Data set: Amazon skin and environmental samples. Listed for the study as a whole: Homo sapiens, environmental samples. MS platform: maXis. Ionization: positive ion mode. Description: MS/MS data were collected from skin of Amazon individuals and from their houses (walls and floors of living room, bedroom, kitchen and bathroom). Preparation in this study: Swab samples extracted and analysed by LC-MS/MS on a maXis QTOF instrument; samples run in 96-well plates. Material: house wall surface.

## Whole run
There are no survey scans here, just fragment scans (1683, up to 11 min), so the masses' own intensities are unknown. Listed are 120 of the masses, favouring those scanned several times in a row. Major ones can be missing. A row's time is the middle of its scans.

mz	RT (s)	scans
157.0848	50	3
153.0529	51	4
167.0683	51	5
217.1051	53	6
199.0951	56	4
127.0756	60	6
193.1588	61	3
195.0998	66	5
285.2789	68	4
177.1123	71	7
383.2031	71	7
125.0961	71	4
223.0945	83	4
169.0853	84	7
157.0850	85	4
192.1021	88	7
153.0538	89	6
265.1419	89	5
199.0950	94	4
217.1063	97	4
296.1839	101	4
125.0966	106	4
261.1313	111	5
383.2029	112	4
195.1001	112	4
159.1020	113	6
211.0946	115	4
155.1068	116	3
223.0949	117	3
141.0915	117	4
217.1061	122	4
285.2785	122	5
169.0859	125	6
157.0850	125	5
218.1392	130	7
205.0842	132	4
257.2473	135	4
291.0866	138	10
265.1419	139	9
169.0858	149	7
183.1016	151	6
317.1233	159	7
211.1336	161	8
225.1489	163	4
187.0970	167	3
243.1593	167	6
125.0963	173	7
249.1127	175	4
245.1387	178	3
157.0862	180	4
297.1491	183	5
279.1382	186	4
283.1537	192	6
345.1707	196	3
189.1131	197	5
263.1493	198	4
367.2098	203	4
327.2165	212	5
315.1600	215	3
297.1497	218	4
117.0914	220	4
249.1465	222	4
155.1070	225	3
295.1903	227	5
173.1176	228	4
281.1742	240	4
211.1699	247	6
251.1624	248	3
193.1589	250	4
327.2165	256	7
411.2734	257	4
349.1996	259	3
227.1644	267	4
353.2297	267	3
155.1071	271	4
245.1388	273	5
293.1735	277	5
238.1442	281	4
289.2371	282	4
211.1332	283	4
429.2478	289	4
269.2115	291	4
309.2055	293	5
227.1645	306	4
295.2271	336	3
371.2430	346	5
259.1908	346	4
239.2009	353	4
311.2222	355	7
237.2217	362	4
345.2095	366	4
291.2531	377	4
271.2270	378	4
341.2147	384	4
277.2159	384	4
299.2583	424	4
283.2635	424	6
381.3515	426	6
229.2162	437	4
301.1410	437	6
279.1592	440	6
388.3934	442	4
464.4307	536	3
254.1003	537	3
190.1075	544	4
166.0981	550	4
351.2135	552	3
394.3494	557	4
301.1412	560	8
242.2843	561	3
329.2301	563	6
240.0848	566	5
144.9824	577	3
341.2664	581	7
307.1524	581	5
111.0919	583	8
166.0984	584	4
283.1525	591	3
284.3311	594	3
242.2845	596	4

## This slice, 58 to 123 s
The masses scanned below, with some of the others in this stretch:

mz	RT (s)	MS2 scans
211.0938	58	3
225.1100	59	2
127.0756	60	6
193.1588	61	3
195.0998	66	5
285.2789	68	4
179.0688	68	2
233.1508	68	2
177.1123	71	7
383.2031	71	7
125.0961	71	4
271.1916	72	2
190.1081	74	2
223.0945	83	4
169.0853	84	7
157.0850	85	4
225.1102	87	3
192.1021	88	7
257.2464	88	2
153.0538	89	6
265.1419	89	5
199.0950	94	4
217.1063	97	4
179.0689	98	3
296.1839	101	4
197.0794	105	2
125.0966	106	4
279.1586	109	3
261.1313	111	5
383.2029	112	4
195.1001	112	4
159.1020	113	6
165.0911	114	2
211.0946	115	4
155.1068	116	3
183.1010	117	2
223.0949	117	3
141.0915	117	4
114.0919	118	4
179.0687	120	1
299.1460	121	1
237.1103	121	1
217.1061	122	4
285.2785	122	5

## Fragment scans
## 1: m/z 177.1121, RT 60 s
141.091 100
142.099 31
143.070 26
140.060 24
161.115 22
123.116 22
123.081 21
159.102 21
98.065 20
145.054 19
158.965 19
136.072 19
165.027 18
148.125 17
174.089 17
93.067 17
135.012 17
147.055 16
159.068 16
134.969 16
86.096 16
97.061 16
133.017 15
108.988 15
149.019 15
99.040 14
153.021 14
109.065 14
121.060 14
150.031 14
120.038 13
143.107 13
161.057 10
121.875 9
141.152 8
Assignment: Mass differences fit H2O to 159.102, 2 H2O to 141.091. By mass alone: 159.102 C8H15O3+, 143.107 C8H15O2+, 86.096 C5H12N+. Possible markers: 86.096 (leucine or isoleucine immonium).

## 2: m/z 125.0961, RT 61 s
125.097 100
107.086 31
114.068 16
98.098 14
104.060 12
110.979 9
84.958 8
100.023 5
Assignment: The ion is C8H13O+.

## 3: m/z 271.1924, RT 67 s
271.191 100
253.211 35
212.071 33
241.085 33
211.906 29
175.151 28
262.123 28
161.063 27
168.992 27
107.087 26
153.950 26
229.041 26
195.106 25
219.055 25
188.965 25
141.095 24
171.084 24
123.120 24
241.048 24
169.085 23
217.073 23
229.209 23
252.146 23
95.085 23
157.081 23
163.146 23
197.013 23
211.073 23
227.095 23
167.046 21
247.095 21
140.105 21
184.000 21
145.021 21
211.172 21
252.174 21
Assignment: Ion formula probably C15H27O4+. This spectrum alone may not be enough to confirm it. Much of the strong signal is not assigned to this ion.

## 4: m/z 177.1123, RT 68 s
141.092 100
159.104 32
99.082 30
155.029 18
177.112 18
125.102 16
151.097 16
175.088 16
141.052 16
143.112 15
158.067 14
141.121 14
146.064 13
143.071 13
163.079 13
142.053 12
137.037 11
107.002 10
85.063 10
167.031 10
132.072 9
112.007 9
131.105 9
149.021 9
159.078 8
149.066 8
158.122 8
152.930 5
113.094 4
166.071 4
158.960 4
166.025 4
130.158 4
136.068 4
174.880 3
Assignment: The ion is C8H17O4+.

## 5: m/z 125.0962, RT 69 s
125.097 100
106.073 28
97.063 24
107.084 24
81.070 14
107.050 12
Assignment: Likely formula C8H12O ([M+H]+, ion C8H13O+).

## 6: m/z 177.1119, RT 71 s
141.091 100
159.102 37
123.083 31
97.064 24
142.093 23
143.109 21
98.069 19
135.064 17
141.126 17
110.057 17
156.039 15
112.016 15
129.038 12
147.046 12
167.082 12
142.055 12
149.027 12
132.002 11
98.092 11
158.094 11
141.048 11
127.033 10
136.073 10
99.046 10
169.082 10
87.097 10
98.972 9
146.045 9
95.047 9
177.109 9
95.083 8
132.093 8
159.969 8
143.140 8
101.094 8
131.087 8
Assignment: The ion is C8H17O4+.

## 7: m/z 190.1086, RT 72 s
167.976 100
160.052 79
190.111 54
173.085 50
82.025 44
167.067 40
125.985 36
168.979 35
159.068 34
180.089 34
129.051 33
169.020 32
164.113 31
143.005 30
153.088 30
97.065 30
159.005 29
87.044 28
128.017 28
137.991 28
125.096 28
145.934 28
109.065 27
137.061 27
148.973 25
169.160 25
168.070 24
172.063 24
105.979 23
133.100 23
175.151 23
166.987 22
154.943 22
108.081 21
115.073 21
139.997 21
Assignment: By mass alone: 97.065 C6H9O+, 87.044 C4H7O2+.

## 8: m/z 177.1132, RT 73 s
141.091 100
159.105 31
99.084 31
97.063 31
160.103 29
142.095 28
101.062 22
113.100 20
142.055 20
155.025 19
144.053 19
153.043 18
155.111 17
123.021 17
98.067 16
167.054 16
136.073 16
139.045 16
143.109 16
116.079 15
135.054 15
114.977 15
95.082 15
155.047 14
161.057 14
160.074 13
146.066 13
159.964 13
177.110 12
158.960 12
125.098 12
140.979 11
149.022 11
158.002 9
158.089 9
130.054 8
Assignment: Ion formula probably C8H17O4+. Much of the strong signal is not assigned to this ion.

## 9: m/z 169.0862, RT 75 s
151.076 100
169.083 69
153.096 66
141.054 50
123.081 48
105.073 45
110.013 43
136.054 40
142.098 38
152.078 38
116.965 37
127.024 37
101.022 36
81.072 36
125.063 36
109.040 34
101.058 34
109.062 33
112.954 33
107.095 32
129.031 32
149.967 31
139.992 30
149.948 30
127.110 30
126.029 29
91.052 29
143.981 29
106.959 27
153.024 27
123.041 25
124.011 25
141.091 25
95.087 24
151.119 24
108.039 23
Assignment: Likely formula C9H12O3 ([M+H]+, ion C9H13O3+). Much of the strong signal is not assigned to this ion.

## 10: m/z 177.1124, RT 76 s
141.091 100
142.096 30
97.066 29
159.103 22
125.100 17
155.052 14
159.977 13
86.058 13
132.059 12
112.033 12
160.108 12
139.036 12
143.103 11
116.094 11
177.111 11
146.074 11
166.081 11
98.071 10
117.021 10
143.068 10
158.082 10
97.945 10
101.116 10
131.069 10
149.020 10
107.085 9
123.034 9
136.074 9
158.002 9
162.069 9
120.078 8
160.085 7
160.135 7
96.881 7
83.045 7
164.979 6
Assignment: The ion is C8H17O4+.

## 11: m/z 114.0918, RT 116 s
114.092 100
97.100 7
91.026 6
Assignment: The ion is C6H12NO+. A better scan would help confirm this.

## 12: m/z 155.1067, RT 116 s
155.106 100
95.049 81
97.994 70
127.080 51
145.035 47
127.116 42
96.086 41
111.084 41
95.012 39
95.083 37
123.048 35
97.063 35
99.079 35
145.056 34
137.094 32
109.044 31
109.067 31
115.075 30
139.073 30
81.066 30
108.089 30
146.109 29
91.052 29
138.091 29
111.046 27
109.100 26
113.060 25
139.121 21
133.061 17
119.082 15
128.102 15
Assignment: The ion is C9H15O2+. Much of the strong signal is not assigned to this ion.

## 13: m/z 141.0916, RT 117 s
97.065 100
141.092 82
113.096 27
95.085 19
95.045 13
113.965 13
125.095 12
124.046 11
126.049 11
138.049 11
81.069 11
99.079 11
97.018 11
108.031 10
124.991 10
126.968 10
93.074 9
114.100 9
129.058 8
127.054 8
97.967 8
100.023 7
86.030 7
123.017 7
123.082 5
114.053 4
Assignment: The ion is C8H13O2+.
Annotated peaks:
  141.092 = C8H13O2+ precursor
  113.096 = C7H13O+ loss of CO
  97.065 = C6H9O+ loss of C2H4O
  95.085 = C7H11+ loss of CH2O2

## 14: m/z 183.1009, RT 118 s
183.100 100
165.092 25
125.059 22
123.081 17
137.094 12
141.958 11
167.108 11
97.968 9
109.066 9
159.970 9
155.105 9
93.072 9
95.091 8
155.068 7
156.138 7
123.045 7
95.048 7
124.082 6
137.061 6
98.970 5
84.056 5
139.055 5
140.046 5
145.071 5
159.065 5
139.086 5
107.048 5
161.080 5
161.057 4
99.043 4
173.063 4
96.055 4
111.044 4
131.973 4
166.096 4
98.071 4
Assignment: The ion is C10H15O3+. A better scan would help confirm this.

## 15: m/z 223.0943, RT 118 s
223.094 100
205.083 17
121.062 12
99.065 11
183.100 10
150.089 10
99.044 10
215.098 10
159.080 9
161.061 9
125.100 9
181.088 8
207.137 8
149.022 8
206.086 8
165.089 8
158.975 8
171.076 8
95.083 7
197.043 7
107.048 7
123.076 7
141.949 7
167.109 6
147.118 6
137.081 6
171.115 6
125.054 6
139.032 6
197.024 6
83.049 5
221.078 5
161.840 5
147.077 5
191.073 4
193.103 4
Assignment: Ion formula probably C10H16NaO4+.

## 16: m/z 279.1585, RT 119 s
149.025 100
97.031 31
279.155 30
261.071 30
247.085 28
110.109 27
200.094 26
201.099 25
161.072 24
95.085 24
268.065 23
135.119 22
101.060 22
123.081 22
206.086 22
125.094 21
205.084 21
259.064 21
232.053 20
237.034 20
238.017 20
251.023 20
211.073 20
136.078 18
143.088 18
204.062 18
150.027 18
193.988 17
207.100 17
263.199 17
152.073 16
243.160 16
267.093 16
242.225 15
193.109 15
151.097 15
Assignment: The ion is C16H23O4+. A better scan would help confirm this. Much of the strong signal is not assigned to this ion.

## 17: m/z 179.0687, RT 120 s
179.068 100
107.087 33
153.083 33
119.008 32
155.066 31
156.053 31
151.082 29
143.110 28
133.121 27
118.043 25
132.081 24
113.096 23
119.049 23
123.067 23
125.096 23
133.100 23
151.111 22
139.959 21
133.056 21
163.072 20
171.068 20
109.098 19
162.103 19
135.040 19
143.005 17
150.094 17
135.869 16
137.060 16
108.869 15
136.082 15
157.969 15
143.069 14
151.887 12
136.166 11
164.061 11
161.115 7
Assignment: Ion formula probably C8H12NaO3+. Another ion of the same compound would help confirm this. Much of the strong signal is not assigned to this ion.

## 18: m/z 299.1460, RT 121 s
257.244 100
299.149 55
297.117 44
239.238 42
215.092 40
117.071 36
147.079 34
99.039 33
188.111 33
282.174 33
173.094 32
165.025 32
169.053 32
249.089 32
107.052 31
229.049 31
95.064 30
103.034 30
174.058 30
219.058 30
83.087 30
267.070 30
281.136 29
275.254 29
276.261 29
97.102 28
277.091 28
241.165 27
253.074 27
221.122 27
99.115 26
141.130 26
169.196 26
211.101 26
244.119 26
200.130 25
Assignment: Mass differences fit H2O to 281.136. By mass alone: 117.071 C9H9+.

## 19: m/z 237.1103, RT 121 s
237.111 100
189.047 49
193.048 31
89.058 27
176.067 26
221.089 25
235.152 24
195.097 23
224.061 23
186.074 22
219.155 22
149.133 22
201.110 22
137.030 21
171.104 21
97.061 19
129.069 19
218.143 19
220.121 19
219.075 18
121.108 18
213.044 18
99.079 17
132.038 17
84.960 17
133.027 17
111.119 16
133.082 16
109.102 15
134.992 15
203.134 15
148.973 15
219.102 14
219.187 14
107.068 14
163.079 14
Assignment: Ion formula probably C11H18NaO4+. Another ion of the same compound would help confirm this. Much of the strong signal is not assigned to this ion.

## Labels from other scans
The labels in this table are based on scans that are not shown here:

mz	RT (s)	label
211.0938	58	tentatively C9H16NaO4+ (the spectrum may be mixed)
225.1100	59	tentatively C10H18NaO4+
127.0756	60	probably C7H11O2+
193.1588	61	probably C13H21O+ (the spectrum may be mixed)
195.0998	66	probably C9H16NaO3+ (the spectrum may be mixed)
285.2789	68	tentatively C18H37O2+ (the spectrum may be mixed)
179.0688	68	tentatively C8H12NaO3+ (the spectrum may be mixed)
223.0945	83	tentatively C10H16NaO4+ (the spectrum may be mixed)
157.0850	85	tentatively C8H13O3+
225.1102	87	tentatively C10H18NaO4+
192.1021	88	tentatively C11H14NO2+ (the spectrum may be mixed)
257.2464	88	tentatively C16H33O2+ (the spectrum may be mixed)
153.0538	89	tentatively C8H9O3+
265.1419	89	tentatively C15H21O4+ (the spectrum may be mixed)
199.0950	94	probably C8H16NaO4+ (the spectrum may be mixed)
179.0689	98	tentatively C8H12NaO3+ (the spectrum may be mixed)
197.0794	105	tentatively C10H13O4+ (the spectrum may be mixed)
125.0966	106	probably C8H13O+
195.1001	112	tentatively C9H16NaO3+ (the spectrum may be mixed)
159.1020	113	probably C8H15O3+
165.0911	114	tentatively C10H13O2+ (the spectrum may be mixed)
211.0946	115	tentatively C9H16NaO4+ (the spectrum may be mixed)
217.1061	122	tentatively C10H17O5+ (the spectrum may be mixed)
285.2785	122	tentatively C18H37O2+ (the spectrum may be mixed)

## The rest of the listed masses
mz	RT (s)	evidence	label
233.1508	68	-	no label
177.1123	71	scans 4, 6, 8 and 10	probably C8H17O4+
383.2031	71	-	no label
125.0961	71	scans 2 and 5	probably C8H12O [M+H]+
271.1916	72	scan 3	tentatively C15H27O4+ (the spectrum may be mixed)
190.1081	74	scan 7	no label
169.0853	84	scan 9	probably C9H12O3 [M+H]+ (the spectrum may be mixed)
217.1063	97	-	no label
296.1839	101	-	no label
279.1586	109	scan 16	probably C16H23O4+ (the spectrum may be mixed)
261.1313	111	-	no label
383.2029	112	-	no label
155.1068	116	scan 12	probably C9H15O2+ (the spectrum may be mixed)
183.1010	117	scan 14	probably C10H15O3+
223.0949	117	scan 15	tentatively C10H16NaO4+
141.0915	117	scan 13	C8H13O2+
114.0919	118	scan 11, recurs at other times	probably C6H12NO+ (perhaps background, or a peak's tail)
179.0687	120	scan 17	tentatively C8H12NaO3+ (the spectrum may be mixed)
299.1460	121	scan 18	no label
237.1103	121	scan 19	tentatively C11H18NaO4+ (the spectrum may be mixed)